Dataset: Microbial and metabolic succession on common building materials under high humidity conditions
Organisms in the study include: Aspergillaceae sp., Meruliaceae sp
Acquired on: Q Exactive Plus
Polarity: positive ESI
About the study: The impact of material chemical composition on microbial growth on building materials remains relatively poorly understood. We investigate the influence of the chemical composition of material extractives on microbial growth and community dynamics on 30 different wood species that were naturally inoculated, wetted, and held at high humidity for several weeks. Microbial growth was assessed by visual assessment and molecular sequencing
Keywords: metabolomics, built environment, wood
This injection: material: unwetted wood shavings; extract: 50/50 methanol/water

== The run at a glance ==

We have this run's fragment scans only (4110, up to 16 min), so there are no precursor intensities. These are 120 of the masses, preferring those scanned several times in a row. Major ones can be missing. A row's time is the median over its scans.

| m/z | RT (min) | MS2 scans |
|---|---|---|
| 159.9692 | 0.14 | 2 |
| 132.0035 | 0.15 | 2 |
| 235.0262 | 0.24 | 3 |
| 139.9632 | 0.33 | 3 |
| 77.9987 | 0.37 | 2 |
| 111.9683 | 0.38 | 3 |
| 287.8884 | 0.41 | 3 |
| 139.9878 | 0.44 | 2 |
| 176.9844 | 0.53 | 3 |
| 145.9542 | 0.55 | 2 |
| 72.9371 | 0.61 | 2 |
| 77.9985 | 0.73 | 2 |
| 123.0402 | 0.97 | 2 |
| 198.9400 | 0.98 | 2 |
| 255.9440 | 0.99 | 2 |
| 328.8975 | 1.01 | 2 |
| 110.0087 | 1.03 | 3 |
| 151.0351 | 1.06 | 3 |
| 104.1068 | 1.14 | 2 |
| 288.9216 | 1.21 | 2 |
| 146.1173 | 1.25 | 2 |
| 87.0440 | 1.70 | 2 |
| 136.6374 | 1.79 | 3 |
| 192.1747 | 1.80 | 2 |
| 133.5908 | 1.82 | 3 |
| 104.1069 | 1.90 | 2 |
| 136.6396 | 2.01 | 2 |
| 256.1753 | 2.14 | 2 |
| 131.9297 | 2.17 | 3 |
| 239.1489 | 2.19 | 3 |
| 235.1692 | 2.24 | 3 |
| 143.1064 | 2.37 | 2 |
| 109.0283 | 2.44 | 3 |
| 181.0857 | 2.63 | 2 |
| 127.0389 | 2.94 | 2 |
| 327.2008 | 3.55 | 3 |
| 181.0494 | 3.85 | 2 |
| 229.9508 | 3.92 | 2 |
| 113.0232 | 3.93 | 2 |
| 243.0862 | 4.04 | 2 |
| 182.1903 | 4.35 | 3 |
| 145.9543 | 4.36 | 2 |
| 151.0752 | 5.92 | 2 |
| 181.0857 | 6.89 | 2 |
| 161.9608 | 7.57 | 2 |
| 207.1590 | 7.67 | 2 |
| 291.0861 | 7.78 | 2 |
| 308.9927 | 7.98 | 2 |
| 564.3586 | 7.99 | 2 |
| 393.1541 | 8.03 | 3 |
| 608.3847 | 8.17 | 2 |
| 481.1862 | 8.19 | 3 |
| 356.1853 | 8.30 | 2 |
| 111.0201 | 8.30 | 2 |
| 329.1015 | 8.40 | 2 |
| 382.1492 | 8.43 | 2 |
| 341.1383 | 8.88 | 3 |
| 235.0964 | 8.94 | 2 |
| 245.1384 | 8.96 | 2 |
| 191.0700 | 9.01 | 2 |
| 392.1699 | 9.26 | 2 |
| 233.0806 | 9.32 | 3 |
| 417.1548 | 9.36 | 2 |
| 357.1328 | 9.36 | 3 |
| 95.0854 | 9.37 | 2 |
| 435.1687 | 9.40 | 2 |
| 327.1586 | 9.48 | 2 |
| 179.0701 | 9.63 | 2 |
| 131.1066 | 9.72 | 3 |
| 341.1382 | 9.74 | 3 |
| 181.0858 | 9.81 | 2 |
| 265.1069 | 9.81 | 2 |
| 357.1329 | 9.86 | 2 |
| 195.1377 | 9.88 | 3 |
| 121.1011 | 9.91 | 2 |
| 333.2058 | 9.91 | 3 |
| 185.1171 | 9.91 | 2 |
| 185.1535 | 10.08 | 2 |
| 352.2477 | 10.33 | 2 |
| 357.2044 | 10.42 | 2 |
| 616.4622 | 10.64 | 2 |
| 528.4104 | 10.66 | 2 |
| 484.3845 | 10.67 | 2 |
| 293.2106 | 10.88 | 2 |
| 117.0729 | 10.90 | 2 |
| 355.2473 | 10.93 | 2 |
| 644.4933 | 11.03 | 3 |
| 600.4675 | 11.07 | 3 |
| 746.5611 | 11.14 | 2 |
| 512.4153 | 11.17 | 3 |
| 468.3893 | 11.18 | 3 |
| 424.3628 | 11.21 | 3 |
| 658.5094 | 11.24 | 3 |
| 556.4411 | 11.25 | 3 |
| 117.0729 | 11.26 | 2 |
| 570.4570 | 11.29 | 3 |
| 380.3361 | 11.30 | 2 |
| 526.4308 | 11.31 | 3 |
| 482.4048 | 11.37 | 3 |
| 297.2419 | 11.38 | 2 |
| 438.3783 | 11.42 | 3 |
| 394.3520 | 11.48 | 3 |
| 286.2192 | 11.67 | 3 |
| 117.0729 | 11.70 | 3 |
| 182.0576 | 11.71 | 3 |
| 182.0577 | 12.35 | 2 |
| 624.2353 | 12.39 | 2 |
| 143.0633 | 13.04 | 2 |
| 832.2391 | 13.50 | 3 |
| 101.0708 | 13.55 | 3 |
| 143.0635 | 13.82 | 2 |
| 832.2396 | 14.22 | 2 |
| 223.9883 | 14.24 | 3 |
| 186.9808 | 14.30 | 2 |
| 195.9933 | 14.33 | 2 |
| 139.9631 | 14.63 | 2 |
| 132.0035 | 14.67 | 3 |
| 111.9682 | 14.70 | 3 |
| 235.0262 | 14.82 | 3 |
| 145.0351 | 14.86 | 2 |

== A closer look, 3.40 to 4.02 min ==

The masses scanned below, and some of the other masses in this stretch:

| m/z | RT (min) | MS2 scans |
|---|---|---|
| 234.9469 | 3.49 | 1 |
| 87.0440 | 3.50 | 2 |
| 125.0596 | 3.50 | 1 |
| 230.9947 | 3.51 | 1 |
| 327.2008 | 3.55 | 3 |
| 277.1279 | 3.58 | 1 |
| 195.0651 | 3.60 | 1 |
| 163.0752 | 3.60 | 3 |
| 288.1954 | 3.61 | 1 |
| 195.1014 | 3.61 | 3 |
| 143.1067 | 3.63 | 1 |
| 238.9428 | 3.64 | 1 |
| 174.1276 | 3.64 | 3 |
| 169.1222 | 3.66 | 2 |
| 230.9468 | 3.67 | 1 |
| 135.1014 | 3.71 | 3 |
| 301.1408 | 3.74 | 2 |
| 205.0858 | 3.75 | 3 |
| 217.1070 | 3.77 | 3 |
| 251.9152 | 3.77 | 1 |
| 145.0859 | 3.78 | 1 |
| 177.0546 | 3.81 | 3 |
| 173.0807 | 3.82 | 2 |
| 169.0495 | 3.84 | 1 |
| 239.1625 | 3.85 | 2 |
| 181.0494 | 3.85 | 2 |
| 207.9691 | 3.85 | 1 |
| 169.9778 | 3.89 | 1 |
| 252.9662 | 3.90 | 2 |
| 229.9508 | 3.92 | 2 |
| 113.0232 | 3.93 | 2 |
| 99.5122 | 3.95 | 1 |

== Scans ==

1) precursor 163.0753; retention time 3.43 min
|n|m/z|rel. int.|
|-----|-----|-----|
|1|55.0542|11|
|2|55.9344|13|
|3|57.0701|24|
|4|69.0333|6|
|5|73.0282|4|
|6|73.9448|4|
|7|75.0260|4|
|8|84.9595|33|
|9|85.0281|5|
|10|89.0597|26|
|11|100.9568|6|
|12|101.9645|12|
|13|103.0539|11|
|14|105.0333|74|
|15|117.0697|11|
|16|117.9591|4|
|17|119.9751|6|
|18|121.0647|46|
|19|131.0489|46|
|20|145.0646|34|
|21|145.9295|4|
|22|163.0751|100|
The ion is C10H11O2+. Confidence 1.00.
Annotated peaks:
- 55.0542 C4H7+
- 69.0333 C4H5O+ loss of C6H6O
- 73.0282 C3H5O2+ loss of C7H6
- 85.0281 C4H5O2+ loss of C6H6
- 103.0539 C8H7+ loss of C2H4O2
- 105.0333 C7H5O+ loss of C3H6O
- 117.0697 C9H9+ loss of CH2O2
- 121.0647 C8H9O+ loss of C2H2O
- 131.0489 C9H7O+ loss of CH4O
- 145.0646 C10H9O+ loss of H2O
- 163.0751 C10H11O2+ precursor

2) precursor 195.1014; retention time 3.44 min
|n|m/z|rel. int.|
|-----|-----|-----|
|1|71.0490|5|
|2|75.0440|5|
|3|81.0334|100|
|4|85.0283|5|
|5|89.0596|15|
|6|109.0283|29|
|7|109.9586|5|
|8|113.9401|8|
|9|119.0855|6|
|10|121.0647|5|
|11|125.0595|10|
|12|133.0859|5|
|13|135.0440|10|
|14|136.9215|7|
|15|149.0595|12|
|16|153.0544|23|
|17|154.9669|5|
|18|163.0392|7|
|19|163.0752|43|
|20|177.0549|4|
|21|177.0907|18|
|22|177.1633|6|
The ion is C11H15O3+. Confidence 0.99.
Annotated peaks:
- 71.0490 C4H7O+
- 75.0440 C3H7O2+
- 81.0334 C5H5O+
- 85.0283 C4H5O2+
- 109.0283 C6H5O2+ loss of C5H10O
- 119.0855 C9H11+ loss of C2H4O3
- 121.0647 C8H9O+ loss of C3H6O2
- 125.0595 C7H9O2+ loss of C4H6O
- 135.0440 C8H7O2+ loss of C3H8O
- 149.0595 C9H9O2+ loss of C2H6O
- 153.0544 C8H9O3+ loss of C3H6
- 163.0752 C10H11O2+ loss of CH4O
- 177.0907 C11H13O2+ loss of H2O

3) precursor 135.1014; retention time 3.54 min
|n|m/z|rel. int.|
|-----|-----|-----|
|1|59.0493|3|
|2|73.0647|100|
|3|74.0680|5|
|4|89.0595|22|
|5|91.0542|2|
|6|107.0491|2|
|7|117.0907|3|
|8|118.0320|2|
Likely 2-(2-Ethoxyethoxy)ethanol, CCOCCOCCO (C6H14O3, [M+H]+). Confidence 0.80.
Ranked candidates for C6H14O3 [M+H]+:
- 0.80 2-(2-Ethoxyethoxy)ethanol, CCOCCOCCO
- 0.20 other
Annotated peaks:
- 73.0647 C4H9O+ from *CCOCC
- 89.0595 C4H9O2+ loss of C2H6O

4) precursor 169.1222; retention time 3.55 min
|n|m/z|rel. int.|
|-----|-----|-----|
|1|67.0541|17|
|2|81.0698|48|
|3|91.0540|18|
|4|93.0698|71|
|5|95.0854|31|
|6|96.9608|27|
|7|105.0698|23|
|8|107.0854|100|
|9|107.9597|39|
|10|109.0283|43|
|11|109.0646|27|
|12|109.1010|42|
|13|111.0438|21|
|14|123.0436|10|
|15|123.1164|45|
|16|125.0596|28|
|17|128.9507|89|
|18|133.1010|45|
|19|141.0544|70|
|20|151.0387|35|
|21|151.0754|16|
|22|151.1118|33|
Likely formula C10H16O2 ([M+H]+, ion C10H17O2+). Confidence 0.93.
Annotated peaks:
- 67.0541 C5H7+
- 81.0698 C6H9+ loss of C4H8O2
- 91.0540 C7H7+
- 93.0698 C7H9+ loss of C3H8O2
- 95.0854 C7H11+ loss of C3H6O2
- 105.0698 C8H9+
- 107.0854 C8H11+ loss of C2H6O2
- 109.0646 C7H9O+ loss of C3H8O
- 109.1010 C8H13+ loss of C2H4O2
- 111.0438 C6H7O2+ loss of C4H10
- 123.1164 C9H15+ loss of CH2O2
- 125.0596 C7H9O2+ loss of C3H8
- 133.1010 C10H13+ loss of 2 H2O
- 151.1118 C10H15O+ loss of H2O

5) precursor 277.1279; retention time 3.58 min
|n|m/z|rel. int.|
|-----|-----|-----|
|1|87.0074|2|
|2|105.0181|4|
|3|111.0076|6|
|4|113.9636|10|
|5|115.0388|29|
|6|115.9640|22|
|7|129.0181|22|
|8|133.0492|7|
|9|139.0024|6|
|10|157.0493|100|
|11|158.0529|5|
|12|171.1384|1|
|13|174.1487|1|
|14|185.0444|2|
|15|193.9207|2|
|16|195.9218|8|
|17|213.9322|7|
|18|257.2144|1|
Likely Triethyl citrate, CCOC(=O)CC(O)(CC(=O)OCC)C(=O)OCC (C12H20O7, [M+H]+). Confidence 0.74.
Ranked candidates for C12H20O7 [M+H]+:
- 0.74 Triethyl citrate, CCOC(=O)CC(O)(CC(=O)OCC)C(=O)OCC
- 0.26 other
Annotated peaks:
- 111.0076 C5H3O3+
- 115.0388 C5H7O3+
- 129.0181 C5H5O4+
- 133.0492 C5H9O4+
- 157.0493 C7H9O4+

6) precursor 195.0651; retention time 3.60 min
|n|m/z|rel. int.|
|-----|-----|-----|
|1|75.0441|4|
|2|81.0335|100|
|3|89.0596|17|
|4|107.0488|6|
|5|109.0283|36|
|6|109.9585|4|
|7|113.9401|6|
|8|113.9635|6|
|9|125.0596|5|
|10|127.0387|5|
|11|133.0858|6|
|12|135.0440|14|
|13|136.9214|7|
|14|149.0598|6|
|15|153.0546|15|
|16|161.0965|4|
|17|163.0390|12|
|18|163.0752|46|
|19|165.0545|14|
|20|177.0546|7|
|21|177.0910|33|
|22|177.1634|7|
The ion is C10H11O4+. Confidence 0.99.
Annotated peaks:
- 75.0441 C3H7O2+
- 81.0335 C5H5O+
- 107.0488 C7H7O+ loss of C3H4O3
- 109.0283 C6H5O2+ loss of C4H6O2
- 125.0596 C7H9O2+ loss of C3H2O2
- 127.0387 C6H7O3+ loss of C4H4O
- 135.0440 C8H7O2+ loss of C2H4O2
- 149.0598 C9H9O2+ loss of CH2O2
- 153.0546 C8H9O3+ loss of C2H2O
- 163.0390 C9H7O3+ loss of CH4O
- 165.0545 C9H9O3+ loss of CH2O
- 177.0546 C10H9O3+ loss of H2O

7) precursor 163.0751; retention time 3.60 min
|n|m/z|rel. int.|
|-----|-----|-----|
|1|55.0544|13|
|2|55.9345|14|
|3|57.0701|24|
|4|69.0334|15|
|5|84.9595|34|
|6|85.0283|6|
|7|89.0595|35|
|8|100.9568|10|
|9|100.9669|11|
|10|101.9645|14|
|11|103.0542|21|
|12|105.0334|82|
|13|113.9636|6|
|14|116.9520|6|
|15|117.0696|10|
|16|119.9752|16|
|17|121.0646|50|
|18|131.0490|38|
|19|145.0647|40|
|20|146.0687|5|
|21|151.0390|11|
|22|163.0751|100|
The ion is C10H11O2+. Confidence 1.00.
Annotated peaks:
- 55.0544 C4H7+
- 69.0334 C4H5O+ loss of C6H6O
- 85.0283 C4H5O2+ loss of C6H6
- 103.0542 C8H7+ loss of C2H4O2
- 105.0334 C7H5O+ loss of C3H6O
- 117.0696 C9H9+ loss of CH2O2
- 121.0646 C8H9O+ loss of C2H2O
- 131.0490 C9H7O+ loss of CH4O
- 145.0647 C10H9O+ loss of H2O
- 163.0751 C10H11O2+ precursor

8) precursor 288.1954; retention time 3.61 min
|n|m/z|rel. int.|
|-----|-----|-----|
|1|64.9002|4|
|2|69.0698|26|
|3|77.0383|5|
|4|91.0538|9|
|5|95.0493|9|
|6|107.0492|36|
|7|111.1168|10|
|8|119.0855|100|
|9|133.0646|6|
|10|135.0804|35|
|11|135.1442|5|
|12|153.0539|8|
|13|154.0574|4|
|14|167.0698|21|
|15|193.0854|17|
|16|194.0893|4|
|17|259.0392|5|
Likely formula C18H22O2 ([M+NH4]+, ion C18H26NO2+). Confidence 0.93. Likely class: Benzene and substituted derivatives.
Ranked candidates for C18H22O2 [M+NH4]+:
- 0.10 Dicumyl peroxide, CC(C)(OOC(C)(C)c1ccccc1)c1ccccc1
- 0.90 other
Annotated peaks:
- 69.0698 C5H9+
- 77.0383 C6H5+
- 91.0538 C7H7+
- 95.0493 C6H7O+
- 107.0492 C7H7O+
- 111.1168 C8H15+
- 119.0855 C9H11+
- 133.0646 C9H9O+
- 135.0804 C9H11O+

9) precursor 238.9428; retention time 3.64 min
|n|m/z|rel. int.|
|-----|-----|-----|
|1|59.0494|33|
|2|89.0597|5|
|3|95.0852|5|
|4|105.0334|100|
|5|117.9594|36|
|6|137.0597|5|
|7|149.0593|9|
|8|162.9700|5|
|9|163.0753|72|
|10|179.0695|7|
No formula scored well. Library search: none.

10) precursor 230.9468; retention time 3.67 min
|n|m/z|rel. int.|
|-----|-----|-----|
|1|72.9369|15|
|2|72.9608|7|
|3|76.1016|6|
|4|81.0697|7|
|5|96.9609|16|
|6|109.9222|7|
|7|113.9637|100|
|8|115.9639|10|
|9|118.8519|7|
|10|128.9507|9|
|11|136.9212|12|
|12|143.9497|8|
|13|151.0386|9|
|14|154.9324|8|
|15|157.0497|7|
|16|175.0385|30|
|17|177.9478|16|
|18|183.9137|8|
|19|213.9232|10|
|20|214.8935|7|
Reads as inorganic or metal-containing ion. Confidence 0.80.

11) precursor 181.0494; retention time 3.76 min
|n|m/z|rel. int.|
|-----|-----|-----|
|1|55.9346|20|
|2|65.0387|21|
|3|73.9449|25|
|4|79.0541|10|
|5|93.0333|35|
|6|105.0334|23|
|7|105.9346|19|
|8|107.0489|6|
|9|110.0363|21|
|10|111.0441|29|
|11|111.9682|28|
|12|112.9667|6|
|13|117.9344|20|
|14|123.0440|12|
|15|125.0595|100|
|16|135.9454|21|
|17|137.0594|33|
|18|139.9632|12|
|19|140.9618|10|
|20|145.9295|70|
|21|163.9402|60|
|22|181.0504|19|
Likely formula C9H8O4 ([M+H]+, ion C9H9O4+).

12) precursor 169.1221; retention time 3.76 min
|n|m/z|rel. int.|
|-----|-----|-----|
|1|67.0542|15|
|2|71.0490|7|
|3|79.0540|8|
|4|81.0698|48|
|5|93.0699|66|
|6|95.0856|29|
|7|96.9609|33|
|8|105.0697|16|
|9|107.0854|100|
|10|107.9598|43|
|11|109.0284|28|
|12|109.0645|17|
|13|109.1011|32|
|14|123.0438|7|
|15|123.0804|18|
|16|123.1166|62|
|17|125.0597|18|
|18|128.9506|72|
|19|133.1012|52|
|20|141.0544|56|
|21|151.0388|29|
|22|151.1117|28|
Likely formula C10H16O2 ([M+H]+, ion C10H17O2+). Confidence 0.93.
Annotated peaks:
- 67.0542 C5H7+
- 71.0490 C4H7O+ loss of C6H10O
- 79.0540 C6H7+ loss of C4H10O2
- 81.0698 C6H9+ loss of C4H8O2
- 93.0699 C7H9+ loss of C3H8O2
- 95.0856 C7H11+ loss of C3H6O2
- 105.0697 C8H9+
- 107.0854 C8H11+ loss of C2H6O2
- 109.0645 C7H9O+ loss of C3H8O
- 109.1011 C8H13+ loss of C2H4O2
- 123.0804 C8H11O+ loss of C2H6O
- 123.1166 C9H15+ loss of CH2O2
- 125.0597 C7H9O2+ loss of C3H8
- 133.1012 C10H13+ loss of 2 H2O
- 151.1117 C10H15O+ loss of H2O

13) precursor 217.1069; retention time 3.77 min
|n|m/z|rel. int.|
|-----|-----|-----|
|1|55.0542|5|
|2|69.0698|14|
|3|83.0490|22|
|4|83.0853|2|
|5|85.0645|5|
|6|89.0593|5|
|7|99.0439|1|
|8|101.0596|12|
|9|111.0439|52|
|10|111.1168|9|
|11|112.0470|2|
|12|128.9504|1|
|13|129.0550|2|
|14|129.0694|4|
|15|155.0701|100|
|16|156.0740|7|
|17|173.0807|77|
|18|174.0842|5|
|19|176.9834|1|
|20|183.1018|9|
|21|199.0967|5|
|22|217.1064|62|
Tentatively Lactone G (AA-DEG), O=C1CCCCC(=O)OCCOCCO1 (C10H16O5, [M+H]+). Confidence 0.61.
Ranked candidates for C10H16O5 [M+H]+:
- 0.61 Lactone G (AA-DEG), O=C1CCCCC(=O)OCCOCCO1
- 0.39 other
Annotated peaks:
- 55.0542 C4H7+
- 69.0698 C5H9+
- 83.0490 C5H7O+
- 85.0645 C5H9O+
- 89.0593 C4H9O2+
- 101.0596 C5H9O2+
- 111.0439 C6H7O2+
- 111.1168 C8H15+
- 155.0701 C8H11O3+ loss of C2H6O2
- 173.0807 C8H13O4+ loss of C2H4O
- 199.0967 C10H15O4+ loss of H2O
- 217.1064 C10H17O5+ precursor

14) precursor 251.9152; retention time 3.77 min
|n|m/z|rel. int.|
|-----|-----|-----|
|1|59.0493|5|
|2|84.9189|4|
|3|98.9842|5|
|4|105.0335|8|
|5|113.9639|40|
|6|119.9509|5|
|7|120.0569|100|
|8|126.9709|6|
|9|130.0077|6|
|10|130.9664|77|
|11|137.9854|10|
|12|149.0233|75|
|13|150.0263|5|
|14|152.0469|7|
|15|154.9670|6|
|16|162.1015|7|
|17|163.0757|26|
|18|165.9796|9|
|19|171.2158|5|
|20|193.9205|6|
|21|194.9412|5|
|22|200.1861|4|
No formula scored well. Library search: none.

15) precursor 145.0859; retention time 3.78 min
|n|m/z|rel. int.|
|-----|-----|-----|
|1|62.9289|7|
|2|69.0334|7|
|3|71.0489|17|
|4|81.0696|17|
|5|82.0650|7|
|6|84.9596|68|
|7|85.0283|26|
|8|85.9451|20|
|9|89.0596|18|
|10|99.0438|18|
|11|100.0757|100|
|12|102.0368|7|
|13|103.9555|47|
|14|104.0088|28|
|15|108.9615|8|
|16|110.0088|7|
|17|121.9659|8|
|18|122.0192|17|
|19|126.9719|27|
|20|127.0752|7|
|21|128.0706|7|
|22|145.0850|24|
Likely formula C7H12O3 ([M+H]+, ion C7H13O3+). Much of the strong signal is not assigned to this ion.

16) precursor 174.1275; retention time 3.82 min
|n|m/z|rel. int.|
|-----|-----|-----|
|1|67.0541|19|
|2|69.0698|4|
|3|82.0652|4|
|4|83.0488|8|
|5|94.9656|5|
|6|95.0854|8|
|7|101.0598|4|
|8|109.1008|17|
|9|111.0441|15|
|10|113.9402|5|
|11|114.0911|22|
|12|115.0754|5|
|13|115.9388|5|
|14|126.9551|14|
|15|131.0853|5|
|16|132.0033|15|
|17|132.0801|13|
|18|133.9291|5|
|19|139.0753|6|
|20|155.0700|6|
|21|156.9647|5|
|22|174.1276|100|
Best ion formula, uncertain: C12H16N+.

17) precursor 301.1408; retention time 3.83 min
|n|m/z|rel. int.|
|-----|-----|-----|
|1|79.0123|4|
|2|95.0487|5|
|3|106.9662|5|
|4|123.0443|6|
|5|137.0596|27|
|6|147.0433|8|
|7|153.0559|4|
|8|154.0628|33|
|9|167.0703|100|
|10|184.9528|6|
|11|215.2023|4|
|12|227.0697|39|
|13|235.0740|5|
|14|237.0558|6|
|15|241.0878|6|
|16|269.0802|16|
Best ion formula, uncertain: C16H22NaO4+. Confidence 0.68.
Annotated peaks:
- 95.0487 C6H7O+
- 123.0443 C7H7O2+
- 137.0596 C8H9O2+
- 147.0433 C9H7O2+
- 154.0628 C8H10O3+•
- 167.0703 C9H11O3+

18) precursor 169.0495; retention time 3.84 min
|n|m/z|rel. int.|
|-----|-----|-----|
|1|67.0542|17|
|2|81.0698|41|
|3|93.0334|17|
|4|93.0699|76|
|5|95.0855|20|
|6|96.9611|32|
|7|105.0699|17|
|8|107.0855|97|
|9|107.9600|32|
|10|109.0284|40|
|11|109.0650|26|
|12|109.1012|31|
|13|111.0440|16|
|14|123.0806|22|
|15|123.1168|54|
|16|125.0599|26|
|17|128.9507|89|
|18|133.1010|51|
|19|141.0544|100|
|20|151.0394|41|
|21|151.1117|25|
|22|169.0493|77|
Likely formula C8H8O4 ([M+H]+, ion C8H9O4+).

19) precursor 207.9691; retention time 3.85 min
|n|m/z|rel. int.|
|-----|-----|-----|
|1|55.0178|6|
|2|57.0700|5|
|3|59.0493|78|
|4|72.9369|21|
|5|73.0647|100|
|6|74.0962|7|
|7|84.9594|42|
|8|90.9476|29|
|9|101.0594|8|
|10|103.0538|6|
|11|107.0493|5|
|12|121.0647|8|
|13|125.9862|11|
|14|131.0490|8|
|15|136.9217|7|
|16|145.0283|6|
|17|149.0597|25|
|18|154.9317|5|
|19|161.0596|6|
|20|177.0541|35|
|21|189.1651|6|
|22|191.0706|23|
No formula scored well. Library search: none.

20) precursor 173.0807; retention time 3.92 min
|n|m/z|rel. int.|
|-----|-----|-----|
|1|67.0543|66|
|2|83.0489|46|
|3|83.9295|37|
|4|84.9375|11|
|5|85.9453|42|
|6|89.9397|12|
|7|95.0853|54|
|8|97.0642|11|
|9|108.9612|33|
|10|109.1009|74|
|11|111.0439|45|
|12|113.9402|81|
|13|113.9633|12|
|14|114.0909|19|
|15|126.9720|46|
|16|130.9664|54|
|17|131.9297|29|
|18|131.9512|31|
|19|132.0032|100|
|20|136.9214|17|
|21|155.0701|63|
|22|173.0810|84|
The ion is C8H13O4+. This ion alone may not settle the call. Much of the strong signal is not assigned to this ion.

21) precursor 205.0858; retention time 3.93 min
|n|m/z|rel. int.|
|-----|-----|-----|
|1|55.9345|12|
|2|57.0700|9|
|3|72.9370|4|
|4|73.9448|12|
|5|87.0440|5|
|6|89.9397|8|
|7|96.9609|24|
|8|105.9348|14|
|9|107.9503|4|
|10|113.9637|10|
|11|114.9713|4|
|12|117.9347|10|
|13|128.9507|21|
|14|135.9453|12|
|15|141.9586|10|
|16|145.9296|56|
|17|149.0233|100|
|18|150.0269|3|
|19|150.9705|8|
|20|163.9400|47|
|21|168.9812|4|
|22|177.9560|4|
Tentatively Monobutyl phthalate, CCCCOC(=O)c1ccccc1C(=O)O (C12H14O4, [M+H-H2O]+). Much of the strong signal is not assigned to this ion.

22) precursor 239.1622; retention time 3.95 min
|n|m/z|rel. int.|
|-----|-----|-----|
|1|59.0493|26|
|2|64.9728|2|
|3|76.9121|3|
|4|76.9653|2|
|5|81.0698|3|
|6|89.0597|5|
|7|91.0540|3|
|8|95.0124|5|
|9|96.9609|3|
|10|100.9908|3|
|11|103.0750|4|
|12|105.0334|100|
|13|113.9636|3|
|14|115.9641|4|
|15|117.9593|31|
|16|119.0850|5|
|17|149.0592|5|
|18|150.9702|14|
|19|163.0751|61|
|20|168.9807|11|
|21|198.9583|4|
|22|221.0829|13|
Best ion formula, uncertain: C12H24NaO3+. This spectrum alone may not be enough to confirm it.

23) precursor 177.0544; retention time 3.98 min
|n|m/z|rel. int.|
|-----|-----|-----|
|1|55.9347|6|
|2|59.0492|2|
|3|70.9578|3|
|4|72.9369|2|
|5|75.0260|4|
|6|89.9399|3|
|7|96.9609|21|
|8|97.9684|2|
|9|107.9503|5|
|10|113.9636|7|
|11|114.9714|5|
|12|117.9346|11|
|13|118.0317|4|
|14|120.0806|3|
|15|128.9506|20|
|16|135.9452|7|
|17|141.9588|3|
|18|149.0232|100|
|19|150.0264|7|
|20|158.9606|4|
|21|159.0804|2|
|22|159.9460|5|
Likely Monoethyl phthalate, CCOC(=O)c1ccccc1C(=O)O or a close isomer (C10H10O4, [M+H-H2O]+). Confidence 0.78.
Ranked candidates for C10H10O4 [M+H-H2O]+:
- 0.26 Monoethyl phthalate, CCOC(=O)c1ccccc1C(=O)O
- 0.74 other
Annotated peaks:
- 149.0232 C8H5O3+ loss of C2H4

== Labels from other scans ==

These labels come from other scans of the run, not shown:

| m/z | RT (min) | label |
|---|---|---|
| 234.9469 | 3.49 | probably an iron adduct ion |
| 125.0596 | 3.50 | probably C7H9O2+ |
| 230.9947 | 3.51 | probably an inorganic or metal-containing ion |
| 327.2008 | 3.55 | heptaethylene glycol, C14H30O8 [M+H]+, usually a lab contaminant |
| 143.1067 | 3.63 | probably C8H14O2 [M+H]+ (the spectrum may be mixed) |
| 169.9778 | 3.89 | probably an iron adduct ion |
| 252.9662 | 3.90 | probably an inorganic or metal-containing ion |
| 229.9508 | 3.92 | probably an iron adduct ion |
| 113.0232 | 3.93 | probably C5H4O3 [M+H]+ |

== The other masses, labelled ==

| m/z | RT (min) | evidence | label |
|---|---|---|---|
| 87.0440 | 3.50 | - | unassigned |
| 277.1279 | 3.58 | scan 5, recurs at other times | likely Triethyl citrate, C12H20O7 [M+H]+, usually a lab contaminant (perhaps background, or a peak's tail) |
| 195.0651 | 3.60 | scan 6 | C10H11O4+ |
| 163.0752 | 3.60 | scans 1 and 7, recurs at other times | C10H11O2+ (perhaps background, or a peak's tail) |
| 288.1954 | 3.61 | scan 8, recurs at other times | probably C18H22O2 [M+NH4]+ (perhaps background, or a peak's tail) |
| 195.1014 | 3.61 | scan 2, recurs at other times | C11H15O3+ (perhaps background, or a peak's tail) |
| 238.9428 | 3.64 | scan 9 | unassigned |
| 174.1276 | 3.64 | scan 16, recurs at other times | tentatively C12H16N+ (perhaps background, or a peak's tail) |
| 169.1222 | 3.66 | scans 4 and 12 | probably C10H16O2 [M+H]+ |
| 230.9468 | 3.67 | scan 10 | probably an inorganic or metal-containing ion |
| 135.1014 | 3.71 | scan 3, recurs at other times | likely 2-(2-Ethoxyethoxy)ethanol, C6H14O3 [M+H]+, usually a lab contaminant (perhaps background, or a peak's tail) |
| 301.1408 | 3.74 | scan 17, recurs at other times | tentatively C16H22NaO4+ (perhaps background, or a peak's tail) |
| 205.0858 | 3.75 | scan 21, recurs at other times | tentatively Monobutyl phthalate, C12H14O4 [M+H-H2O]+ (the spectrum may be mixed), usually a lab contaminant (perhaps background, or a peak's tail) |
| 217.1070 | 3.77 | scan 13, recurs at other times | tentatively Lactone G (AA-DEG), C10H16O5 [M+H]+, usually a lab contaminant (perhaps background, or a peak's tail) |
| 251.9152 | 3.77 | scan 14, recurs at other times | unassigned (perhaps background, or a peak's tail) |
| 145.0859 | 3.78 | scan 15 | probably C7H12O3 [M+H]+ (the spectrum may be mixed) |
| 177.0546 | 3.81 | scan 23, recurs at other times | likely Monoethyl phthalate or an isomer, C10H10O4 [M+H-H2O]+, usually a lab contaminant (perhaps background, or a peak's tail) |
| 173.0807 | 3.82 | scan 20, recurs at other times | probably C8H13O4+ (the spectrum may be mixed) (perhaps background, or a peak's tail) |
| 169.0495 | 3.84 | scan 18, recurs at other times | probably C8H8O4 [M+H]+ (perhaps background, or a peak's tail) |
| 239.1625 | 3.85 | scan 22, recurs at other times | tentatively C12H24NaO3+ (perhaps background, or a peak's tail) |
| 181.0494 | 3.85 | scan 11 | probably C9H8O4 [M+H]+ |
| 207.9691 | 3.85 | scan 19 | unassigned |
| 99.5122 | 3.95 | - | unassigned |